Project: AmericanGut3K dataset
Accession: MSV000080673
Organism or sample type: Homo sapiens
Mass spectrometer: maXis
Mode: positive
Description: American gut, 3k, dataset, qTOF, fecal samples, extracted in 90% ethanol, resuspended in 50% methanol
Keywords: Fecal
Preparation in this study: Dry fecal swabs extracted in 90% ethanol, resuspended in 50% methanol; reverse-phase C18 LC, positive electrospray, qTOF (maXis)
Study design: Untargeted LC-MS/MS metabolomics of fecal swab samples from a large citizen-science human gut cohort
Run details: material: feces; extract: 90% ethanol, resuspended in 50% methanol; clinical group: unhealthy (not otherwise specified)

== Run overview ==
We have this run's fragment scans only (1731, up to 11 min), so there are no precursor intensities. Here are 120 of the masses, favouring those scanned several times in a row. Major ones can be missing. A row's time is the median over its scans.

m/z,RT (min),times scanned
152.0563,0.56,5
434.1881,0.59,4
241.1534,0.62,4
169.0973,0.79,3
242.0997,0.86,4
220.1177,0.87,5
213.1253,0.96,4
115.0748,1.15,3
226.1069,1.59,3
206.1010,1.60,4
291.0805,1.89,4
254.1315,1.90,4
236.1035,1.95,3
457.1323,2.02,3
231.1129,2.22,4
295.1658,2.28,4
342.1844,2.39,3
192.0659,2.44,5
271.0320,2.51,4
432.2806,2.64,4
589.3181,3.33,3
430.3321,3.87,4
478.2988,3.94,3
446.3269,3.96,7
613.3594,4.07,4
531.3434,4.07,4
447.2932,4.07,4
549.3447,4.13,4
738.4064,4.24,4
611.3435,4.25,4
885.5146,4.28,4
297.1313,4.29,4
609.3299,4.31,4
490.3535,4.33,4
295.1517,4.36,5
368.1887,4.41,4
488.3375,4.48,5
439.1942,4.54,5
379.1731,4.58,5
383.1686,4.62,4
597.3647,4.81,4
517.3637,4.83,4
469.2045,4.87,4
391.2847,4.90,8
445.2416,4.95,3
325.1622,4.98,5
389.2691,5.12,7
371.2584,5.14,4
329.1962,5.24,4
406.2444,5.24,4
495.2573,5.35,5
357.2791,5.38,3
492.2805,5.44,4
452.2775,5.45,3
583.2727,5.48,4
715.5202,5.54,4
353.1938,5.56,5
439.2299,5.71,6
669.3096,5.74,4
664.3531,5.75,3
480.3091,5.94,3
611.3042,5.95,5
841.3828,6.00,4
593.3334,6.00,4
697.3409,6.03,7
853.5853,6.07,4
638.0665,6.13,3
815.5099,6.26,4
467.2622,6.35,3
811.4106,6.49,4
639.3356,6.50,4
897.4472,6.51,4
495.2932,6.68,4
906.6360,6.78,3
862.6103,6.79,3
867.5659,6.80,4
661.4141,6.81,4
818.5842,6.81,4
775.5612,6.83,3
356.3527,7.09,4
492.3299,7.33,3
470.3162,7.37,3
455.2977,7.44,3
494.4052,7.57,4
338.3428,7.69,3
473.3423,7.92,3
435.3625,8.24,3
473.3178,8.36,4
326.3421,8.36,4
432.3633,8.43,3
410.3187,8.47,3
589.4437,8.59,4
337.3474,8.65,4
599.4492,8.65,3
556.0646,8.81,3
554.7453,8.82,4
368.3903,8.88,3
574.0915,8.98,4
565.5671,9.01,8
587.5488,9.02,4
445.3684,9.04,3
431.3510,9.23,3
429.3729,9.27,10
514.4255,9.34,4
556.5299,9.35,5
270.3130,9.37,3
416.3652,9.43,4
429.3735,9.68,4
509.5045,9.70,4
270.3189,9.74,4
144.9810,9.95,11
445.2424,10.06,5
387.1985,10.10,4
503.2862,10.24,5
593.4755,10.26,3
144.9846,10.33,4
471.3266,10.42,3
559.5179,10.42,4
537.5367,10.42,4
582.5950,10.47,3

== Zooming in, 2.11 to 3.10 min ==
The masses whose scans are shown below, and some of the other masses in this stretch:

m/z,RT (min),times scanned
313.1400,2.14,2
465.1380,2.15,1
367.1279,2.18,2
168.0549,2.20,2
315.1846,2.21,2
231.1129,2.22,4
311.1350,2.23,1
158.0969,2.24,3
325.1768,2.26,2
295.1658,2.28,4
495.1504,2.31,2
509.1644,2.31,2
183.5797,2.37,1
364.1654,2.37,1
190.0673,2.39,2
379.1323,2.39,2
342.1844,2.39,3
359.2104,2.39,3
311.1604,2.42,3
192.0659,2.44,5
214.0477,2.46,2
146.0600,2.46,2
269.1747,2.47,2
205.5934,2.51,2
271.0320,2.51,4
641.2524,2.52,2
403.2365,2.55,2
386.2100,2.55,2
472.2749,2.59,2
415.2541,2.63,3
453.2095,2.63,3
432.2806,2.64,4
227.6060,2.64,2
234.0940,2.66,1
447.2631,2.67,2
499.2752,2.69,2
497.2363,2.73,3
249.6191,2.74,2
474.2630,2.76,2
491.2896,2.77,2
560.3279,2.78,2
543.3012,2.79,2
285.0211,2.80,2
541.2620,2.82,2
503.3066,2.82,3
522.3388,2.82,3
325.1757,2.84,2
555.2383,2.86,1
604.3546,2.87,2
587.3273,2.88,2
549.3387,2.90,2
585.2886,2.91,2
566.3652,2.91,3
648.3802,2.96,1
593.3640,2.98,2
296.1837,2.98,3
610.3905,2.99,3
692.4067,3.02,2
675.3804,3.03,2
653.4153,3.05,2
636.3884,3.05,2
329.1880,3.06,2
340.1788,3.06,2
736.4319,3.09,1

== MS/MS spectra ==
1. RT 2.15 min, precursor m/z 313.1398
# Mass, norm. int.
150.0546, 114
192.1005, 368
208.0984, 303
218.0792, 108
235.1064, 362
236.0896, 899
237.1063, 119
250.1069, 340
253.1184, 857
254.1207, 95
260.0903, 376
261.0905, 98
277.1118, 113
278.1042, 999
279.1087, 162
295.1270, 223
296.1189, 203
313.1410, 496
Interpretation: Likely formula C14H20N2O6 ([M+H]+, ion C14H21N2O6+). (p = 0.81).
Peak formulas, by exact mass: m/z 313.1410 C14H21N2O6+ precursor; m/z 295.1270 C14H19N2O5+ (H2O lost); m/z 260.0903 C14H14NO4+ (2 H2O + NH3 lost); m/z 253.1184 C12H17N2O4+ (C2H4O2 lost); m/z 250.1069 C13H16NO4+ (CH5NO2 lost); m/z 237.1063 C8H17N2O6+ (C6H4 lost); m/z 235.1064 C12H15N2O3+ (C2H6O3 lost); m/z 192.1005 C11H14NO2+; m/z 150.0546 C8H8NO2+

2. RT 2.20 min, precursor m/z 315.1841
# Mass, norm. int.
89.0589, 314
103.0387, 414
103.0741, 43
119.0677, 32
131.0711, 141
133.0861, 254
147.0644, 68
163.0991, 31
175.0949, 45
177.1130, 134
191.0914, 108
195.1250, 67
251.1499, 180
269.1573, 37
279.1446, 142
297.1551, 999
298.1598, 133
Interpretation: Probably not a sample metabolite as such: magnesium adduct ion, MgC15H31O3S+. (p = 0.50)

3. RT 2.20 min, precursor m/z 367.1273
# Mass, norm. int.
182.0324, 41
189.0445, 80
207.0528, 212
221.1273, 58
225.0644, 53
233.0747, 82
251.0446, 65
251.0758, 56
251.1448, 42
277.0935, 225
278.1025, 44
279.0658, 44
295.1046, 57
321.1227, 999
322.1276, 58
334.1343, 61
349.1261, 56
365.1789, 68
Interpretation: Likely formula C20H18N2O5 ([M+H]+, ion C20H19N2O5+). This scan alone may not settle the call. (p = 0.71).
Peak formulas, by exact mass: m/z 321.1227 C19H17N2O3+ (CH2O2 lost); m/z 279.0658 C17H11O4+ (C3H8N2O lost); m/z 278.1025 C14H16NO5+ (C6H3N lost); m/z 277.0935 C14H15NO5+•; m/z 225.0644 C13H9N2O2+; m/z 207.0528 C10H9NO4+•

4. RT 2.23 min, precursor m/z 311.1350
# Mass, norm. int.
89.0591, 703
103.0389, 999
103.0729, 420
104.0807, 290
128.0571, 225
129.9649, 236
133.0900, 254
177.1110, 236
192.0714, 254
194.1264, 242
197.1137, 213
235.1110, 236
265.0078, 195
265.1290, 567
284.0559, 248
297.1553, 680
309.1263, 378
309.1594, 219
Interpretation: Tentative composition C12H23O9+. This scan alone may not settle the call. Much of the strong signal is not assigned to this ion.

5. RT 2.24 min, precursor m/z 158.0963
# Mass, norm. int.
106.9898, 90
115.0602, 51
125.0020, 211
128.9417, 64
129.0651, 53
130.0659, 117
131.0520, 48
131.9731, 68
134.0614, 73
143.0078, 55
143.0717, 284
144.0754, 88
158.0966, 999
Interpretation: Tentative composition C11H12N+. Possibly formed in the source.

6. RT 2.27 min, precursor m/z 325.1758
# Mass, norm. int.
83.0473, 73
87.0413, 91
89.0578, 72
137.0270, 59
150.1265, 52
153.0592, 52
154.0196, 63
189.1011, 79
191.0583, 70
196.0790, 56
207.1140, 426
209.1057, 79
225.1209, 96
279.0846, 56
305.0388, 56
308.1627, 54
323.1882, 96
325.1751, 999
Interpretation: Tentative composition C16H25N2O5+. This scan alone may not settle the call.

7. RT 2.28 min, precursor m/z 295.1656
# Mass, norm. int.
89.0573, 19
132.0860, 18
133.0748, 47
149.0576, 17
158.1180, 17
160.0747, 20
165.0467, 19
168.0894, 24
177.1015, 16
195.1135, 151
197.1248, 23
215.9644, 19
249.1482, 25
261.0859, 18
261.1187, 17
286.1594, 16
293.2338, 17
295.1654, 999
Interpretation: Likely formula C15H22N2O4 ([M+H]+, ion C15H23N2O4+). This scan alone may not settle the call. (p = 0.76).
Peak formulas, by exact mass: m/z 295.1654 C15H23N2O4+ precursor; m/z 195.1135 C10H15N2O2+; m/z 177.1015 C10H13N2O+; m/z 168.0894 C8H12N2O2+•; m/z 160.0747 C10H10NO+; m/z 158.1180 C8H16NO2+; m/z 133.0748 C8H9N2+

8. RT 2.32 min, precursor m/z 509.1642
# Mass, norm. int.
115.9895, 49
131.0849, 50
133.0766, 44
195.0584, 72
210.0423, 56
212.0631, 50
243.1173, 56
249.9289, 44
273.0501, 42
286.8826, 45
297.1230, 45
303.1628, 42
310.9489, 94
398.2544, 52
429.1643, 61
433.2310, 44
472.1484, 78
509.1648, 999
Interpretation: Tentative composition C22H30NaO12+. This scan alone may not settle the call.

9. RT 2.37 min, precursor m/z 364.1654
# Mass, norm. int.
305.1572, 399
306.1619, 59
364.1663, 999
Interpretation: The ion is C21H22N3O3+. This scan alone may not settle the call.

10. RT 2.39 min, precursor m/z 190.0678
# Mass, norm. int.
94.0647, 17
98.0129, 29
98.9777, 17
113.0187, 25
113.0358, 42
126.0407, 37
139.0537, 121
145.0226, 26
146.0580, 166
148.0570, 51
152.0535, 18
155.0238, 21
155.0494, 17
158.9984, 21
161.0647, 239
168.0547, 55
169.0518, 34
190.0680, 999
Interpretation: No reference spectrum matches. Formula: undetermined. Precursor loses C2H2O to 148.0570.

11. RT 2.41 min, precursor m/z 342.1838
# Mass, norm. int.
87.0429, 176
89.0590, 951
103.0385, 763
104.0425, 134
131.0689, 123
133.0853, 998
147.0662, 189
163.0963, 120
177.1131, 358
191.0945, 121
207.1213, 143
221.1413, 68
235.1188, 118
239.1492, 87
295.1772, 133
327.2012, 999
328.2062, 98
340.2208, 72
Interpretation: Probably not a sample metabolite as such: magnesium adduct ion, MgC18H28N3S+. (p = 0.64)

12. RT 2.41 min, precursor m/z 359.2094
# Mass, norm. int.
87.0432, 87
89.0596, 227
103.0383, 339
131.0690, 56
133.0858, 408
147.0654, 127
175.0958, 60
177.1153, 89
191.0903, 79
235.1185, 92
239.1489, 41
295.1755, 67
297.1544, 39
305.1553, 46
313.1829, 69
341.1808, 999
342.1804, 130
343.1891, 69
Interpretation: Probably not a sample metabolite as such: magnesium adduct ion, MgC17H35O4S+. (p = 0.81)

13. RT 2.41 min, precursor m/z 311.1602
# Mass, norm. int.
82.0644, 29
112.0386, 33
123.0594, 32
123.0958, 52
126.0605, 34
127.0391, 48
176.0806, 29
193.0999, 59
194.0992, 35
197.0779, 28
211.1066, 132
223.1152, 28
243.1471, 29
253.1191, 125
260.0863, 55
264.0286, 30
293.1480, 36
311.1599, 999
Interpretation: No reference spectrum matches. Formula candidates: C15H23N2O5+ 0.66. The first would be C15H22N2O5 as [M+H]+. If C15H23N2O5+: fragments: 293.1480 C15H21N2O4+, 253.1191 C12H17N2O4+, 211.1066 C10H15N2O3+, 127.0391 C6H7O3+, 112.0386 C5H6NO2+, 82.0644 C5H8N+. Precursor loses H2O to 293.1480.

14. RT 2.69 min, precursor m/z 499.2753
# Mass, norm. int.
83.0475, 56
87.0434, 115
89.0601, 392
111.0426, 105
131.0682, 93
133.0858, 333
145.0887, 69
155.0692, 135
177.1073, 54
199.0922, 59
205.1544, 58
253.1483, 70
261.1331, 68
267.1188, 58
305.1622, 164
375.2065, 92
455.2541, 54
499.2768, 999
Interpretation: Tentative composition C22H43O12+. This scan alone may not settle the call. (p = 0.76).
Candidates for C22H42O12 [M+H]+, with the chance of each: O=C(CCCCC(=O)OCCOCCOCCOCCO)OCCOCCOCCOCCO 15%; O=C(O)CCCCC(=O)OCCOCCOCCOCCOCCOCCOCCOCCO 10%; CC(=O)OCCOCCOCCOCCOCCOCCOCCOCCOCCOC(C)=O 6%; COC(=O)CCOCCOCCOCCOCCOCCOCCOCCOCCC(=O)OC 4%; C=C(OC)C(=O)OCCOCCOCCOCCOCCOCCOCCOCCOCCO 3%; none of these 62%
Peak formulas, by exact mass: m/z 499.2768 C22H43O12+ precursor; m/z 261.1331 C12H21O6+; m/z 155.0692 C8H11O3+; m/z 133.0858 C6H13O3+; m/z 89.0601 C4H9O2+; m/z 87.0434 C4H7O2+

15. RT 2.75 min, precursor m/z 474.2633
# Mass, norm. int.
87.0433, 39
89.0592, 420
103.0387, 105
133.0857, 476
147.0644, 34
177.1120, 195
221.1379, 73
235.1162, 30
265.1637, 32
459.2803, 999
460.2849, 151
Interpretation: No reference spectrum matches. Formula: undetermined. Small ions: 103.0387 C4H7O3+, 89.0592 C4H9O2+.

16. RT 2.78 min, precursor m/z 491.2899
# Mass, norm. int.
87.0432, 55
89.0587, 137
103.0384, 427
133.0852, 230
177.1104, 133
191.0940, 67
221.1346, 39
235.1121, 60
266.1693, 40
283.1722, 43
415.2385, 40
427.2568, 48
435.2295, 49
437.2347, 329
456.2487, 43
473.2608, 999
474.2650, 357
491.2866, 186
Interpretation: Tentative composition C28H44O5P+. This spectrum alone may not be enough to confirm it.

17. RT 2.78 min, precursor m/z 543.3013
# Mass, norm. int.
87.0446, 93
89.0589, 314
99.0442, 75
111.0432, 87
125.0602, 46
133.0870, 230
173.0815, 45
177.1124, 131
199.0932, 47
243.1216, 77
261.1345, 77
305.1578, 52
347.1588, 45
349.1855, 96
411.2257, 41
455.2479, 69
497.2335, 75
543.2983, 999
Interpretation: Tentative composition C24H47O13+. (p = 0.60).
Candidates for C24H46O13 [M+H]+, with the chance of each: CC(=O)OCCOCCOCCOCCOCCOCCOCCOCCOCCOCCOC(C)=O 12%; O=C(O)CCCCC(=O)OCCOCCOCCOCCOCCOCCOCCOCCOCCO 9%; none of these 79%
Peak formulas, by exact mass: m/z 543.2983 C24H47O13+ precursor; m/z 455.2479 C20H39O11+ (C4H8O2 lost); m/z 349.1855 C16H29O8+; m/z 305.1578 C14H25O7+; m/z 261.1345 C12H21O6+; m/z 243.1216 C12H19O5+; m/z 177.1124 C8H17O4+; m/z 173.0815 C8H13O4+; m/z 125.0602 C7H9O2+; m/z 111.0432 C6H7O2+; m/z 99.0442 C5H7O2+; m/z 89.0589 C4H9O2+; m/z 87.0446 C4H7O2+

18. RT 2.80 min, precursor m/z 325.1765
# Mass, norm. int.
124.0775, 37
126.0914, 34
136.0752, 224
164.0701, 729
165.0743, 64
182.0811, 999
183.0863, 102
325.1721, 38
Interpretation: The ion is C16H25N2O5+. This scan alone may not settle the call. (p = 0.91).
Peak formulas, by exact mass: m/z 325.1721 C16H25N2O5+ precursor; m/z 182.0811 C9H12NO3+; m/z 164.0701 C9H10NO2+; m/z 136.0752 C8H10NO+

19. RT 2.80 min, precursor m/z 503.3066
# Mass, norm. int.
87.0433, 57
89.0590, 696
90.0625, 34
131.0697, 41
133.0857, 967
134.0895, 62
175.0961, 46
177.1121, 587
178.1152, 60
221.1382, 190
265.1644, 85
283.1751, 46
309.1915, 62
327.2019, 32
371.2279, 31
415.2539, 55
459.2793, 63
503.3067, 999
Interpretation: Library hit: undecaethylene glycol; C22H46O12; [M+H]+; C(COCCOCCO)OCCOCCOCCOCCOCCOCCOCCOCCO.
Peak formulas, by exact mass: m/z 503.3067 C22H47O12+ precursor; m/z 327.2019 C14H31O8+ from *OCCOCCOCCOCCOCCOCCOCCO; m/z 283.1751 C12H27O7+ from *OCCOCCOCCOCCOCCOCCO; m/z 265.1644 C12H25O6+ from *CCOCCOCCOCCOCCOCCO; m/z 221.1382 C10H21O5+ from *CCOCCOCCOCCOCCO; m/z 177.1121 C8H17O4+ from *CCOCCOCCOCCO; m/z 175.0961 C8H15O4+; m/z 133.0857 C6H13O3+ from *CCOCCOCCO; m/z 131.0697 C6H11O3+; m/z 89.0590 C4H9O2+ from *CCOCCO; m/z 87.0433 C4H7O2+

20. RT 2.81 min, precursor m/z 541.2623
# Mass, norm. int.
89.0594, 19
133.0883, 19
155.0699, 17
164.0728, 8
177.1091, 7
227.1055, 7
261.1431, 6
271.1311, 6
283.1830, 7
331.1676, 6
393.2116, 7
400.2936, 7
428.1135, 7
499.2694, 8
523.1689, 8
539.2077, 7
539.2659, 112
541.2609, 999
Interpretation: Appears at about the same time as scan 19, and the two masses fit one molecule, C22H46O12, as [M+H]+ there and [M+K]+ here. The ion is then C22H46KO12+.

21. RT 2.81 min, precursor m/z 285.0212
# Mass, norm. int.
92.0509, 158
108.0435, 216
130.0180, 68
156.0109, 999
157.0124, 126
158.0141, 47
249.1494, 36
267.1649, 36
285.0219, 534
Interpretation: [M+H]+ of C10H9ClN4O2S; probably Sulfachloropyridazine, Nc1ccc(S(=O)(=O)Nc2ccc(Cl)nn2)cc1 or a near isomer. (p = 0.82). Class: Benzene and substituted derivatives. This scan alone may not settle the call.
Peak formulas, by exact mass: m/z 285.0219 C10H10ClN4O2S+ precursor; m/z 156.0109 C6H6NO2S+; m/z 108.0435 C6H6NO+

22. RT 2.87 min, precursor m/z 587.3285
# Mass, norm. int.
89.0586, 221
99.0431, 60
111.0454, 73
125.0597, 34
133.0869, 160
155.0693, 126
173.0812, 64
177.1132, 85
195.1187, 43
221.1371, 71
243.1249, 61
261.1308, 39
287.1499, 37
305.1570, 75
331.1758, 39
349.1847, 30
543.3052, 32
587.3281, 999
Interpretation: Tentative composition C26H51O14+. This scan alone may not settle the call. (p = 0.79).
Candidates for C26H50O14 [M+H]+, with the chance of each: CC(=O)OCCOCCOCCOCCOCCOCCOCCOCCOCCOCCOCCOC(C)=O 13%; C=C(C)OC(=O)C(COCCOCCOCCOCCOCCO)OCCOCCOCCOCCOCCO 10%; COC(=O)CCOCCOCCOCCOCCOCCOCCOCCOCCOCCOCCC(=O)OC 5%; COC(=O)CCOCCOCCOCCOCCOCCOCCOCCOCCOCCOCCOC(C)=O 3%; none of these 69%
Peak formulas, by exact mass: m/z 587.3281 C26H51O14+ precursor; m/z 349.1847 C16H29O8+; m/z 305.1570 C14H25O7+; m/z 287.1499 C14H23O6+; m/z 221.1371 C10H21O5+; m/z 173.0812 C8H13O4+; m/z 155.0693 C8H11O3+; m/z 125.0597 C7H9O2+; m/z 99.0431 C5H7O2+; m/z 89.0586 C4H9O2+

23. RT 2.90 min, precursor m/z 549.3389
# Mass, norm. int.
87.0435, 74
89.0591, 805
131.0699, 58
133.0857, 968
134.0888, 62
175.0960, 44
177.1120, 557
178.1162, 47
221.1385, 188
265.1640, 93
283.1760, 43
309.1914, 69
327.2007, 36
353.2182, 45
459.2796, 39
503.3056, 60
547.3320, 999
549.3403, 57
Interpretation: Tentative composition C24H51O13+. What was isolated is the M+2 isotope of that ion. (p = 0.52)

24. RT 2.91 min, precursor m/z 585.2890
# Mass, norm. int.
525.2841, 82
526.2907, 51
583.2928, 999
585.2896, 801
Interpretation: Tentative composition C24H50KO13+. This scan alone may not settle the call.

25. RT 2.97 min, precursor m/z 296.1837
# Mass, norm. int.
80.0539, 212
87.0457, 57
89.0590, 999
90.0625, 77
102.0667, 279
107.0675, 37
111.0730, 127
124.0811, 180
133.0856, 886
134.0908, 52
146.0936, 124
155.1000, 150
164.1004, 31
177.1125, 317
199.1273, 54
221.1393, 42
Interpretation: Tentative composition C16H26NO4+. This scan alone may not settle the call. (p = 0.73)

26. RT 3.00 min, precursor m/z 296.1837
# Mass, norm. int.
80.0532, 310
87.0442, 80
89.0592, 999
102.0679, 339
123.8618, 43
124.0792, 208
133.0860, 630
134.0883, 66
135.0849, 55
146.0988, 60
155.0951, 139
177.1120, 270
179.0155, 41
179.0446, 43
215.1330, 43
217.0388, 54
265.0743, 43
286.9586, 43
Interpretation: Tentative composition C16H26NO4+. This scan alone may not settle the call. (p = 0.62).
Peak formulas, by exact mass: m/z 87.0442 C4H7O2+

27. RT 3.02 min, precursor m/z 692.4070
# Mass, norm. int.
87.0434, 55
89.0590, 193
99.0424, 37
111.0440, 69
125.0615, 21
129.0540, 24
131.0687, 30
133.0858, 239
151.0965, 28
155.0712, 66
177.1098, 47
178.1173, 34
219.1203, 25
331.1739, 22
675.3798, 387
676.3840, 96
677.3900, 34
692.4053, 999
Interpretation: Likely formula C30H58O16 ([M+NH4]+, ion C30H62NO16+). (p = 0.90).
Candidates for C30H58O16 [M+NH4]+, with the chance of each: OCCOCCOCCOCCOCCOCCOC1COC2C(OCCOCCOCCOCCOCCOCCO)COC12 (in silico) 8%; O=C(O)CCCCC(=O)OCCOCCOCCOCCOCCOCCOCCOCCOCCOCCOCCOCCO 4%; O=C(CCCCC(=O)OCCOCCOCCOCCOCCOCCO)OCCOCCOCCOCCOCCOCCO (in silico) 3%; none of these 85%
Peak formulas, by exact mass: m/z 692.4053 C30H62NO16+ precursor; m/z 675.3798 C30H59O16+ (NH3 lost); m/z 331.1739 C16H27O7+; m/z 151.0965 C6H15O4+; m/z 133.0858 C6H13O3+; m/z 129.0540 C6H9O3+; m/z 111.0440 C6H7O2+; m/z 89.0590 C4H9O2+; m/z 87.0434 C4H7O2+

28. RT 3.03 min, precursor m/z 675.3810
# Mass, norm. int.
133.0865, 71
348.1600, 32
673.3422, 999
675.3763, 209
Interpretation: Elutes with scan 27, and together they fit one molecule, C30H58O16, as [M+NH4]+ there and [M+H]+ here. So this ion is probably C30H59O16+.

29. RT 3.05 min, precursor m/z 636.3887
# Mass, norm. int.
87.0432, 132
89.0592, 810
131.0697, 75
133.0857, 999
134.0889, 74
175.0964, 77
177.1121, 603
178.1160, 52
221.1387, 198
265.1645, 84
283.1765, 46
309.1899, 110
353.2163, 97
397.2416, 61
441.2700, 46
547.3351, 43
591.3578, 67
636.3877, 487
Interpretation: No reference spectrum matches. Formula: undetermined. Small ions: 89.0592 C4H9O2+, 87.0432 C4H7O2+.

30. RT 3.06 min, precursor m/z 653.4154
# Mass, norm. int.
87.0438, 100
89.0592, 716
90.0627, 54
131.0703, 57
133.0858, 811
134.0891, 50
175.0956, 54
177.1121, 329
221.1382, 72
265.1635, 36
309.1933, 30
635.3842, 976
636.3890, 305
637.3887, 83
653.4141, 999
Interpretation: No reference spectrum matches. Formula: undetermined. Small ions: 131.0703 C6H11O3+, 89.0592 C4H9O2+, 87.0438 C4H7O2+.

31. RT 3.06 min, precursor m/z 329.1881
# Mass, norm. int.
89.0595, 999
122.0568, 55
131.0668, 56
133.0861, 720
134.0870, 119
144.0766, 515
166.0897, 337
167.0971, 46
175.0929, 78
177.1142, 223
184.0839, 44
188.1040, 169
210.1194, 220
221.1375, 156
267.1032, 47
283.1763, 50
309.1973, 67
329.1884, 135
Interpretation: Tentative composition C19H25N2O3+. This scan alone may not settle the call. (p = 0.74)

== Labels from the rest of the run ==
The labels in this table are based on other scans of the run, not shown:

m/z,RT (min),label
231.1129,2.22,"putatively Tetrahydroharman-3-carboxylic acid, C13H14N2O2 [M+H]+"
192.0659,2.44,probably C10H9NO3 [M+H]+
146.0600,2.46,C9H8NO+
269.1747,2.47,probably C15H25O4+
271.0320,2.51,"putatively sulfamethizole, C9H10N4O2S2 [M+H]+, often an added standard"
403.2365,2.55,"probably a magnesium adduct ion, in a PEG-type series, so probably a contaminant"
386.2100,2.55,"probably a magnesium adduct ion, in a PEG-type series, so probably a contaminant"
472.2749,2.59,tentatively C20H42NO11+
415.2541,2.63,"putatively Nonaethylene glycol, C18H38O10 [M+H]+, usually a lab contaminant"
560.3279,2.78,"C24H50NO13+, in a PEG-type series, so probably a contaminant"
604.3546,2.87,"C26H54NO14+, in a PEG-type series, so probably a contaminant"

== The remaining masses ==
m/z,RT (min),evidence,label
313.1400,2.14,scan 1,probably C14H20N2O6 [M+H]+
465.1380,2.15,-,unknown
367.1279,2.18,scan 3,probably C20H18N2O5 [M+H]+
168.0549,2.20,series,"likely an ethoxylated polymer, one of a series 44.026 Da apart in neutral mass"
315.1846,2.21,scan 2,"probably a magnesium adduct ion, in a PEG-type series, so probably a contaminant"
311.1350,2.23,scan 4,tentatively C12H23O9+ (the spectrum may be mixed)
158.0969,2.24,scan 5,tentatively C11H12N+
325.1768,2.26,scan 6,tentatively C16H25N2O5+
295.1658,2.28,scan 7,probably C15H22N2O4 [M+H]+
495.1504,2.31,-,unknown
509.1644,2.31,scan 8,tentatively C22H30NaO12+
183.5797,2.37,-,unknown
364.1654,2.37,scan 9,probably C21H22N3O3+
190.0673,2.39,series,"likely an ethoxylated polymer, one of a series 44.026 Da apart in neutral mass"
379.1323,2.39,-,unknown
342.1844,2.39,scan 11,"probably a magnesium adduct ion, in a PEG-type series, so probably a contaminant"
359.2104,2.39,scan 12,"probably a magnesium adduct ion, in a PEG-type series, so probably a contaminant"
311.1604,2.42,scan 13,unknown
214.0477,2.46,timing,probably [M+Na]+ of the molecule that gives 192.0659 (C10H9NO3)
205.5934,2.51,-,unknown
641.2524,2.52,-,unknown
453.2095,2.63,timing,"probably [M+K]+ of the molecule that gives 415.2541 (putatively Nonaethylene glycol), usually a lab contaminant"
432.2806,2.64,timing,"probably [M+NH4]+ of the molecule that gives 415.2541 (putatively Nonaethylene glycol), usually a lab contaminant"
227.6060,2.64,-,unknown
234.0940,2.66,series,"likely an ethoxylated polymer, one of a series 44.026 Da apart in neutral mass"
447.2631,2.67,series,"likely an ethoxylated polymer, one of a series 44.026 Da apart in neutral mass"
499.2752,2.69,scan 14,"tentatively C22H43O12+, in a PEG-type series, so probably a contaminant"
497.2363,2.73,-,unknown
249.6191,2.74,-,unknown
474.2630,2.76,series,"likely an ethoxylated polymer, one of a series 44.026 Da apart in neutral mass"
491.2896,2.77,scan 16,"tentatively C28H44O5P+, in a PEG-type series, so probably a contaminant"
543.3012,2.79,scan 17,"tentatively C24H47O13+, in a PEG-type series, so probably a contaminant"
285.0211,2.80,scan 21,"likely Sulfachloropyridazine or an isomer, C10H9ClN4O2S [M+H]+, often an added standard"
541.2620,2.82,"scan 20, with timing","probably [M+K]+ of the molecule that gives 503.3066 (putatively undecaethylene glycol), usually a lab contaminant"
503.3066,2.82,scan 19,"putatively undecaethylene glycol, C22H46O12 [M+H]+, usually a lab contaminant"
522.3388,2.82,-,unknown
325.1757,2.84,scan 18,probably C16H25N2O5+
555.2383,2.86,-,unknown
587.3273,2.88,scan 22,"tentatively C26H51O14+, in a PEG-type series, so probably a contaminant"
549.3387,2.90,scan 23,perhaps an isotope peak of C24H51O13+
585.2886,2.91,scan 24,tentatively C24H50KO13+
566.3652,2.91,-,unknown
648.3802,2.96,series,"likely an ethoxylated polymer, one of a series 44.026 Da apart in neutral mass"
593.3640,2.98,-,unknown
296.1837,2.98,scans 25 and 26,tentatively C16H26NO4+
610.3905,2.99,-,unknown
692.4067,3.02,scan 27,"probably C30H58O16 [M+NH4]+, in a PEG-type series, so probably a contaminant"
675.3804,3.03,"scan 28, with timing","probably [M+H]+ of the molecule that gives 692.4067 (C30H58O16), in a PEG-type series, so probably a contaminant"
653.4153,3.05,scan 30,unknown
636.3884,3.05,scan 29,unknown
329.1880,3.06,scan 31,tentatively C19H25N2O3+
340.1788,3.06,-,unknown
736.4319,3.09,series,"likely an ethoxylated polymer, one of a series 44.026 Da apart in neutral mass"

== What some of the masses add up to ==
- At 2.44 min, 2 masses probably come from one molecule, C10H9NO3: 192.0659 [M+H]+ and 214.0477 [M+Na]+.
- At 2.63 min, 3 masses probably come from one molecule, putatively Nonaethylene glycol (C18H38O10), usually a lab contaminant: 415.2541 [M+H]+, 432.2806 [M+NH4]+ and 453.2095 [M+K]+.
- At 2.82 min, 2 masses probably come from one molecule, putatively undecaethylene glycol (C22H46O12), usually a lab contaminant: 503.3066 [M+H]+ and 541.2620 [M+K]+.
- At 3.02 min, 2 masses probably come from one molecule, C30H58O16, in a PEG-type series, so probably a contaminant: 692.4067 [M+NH4]+ and 675.3804 [M+H]+.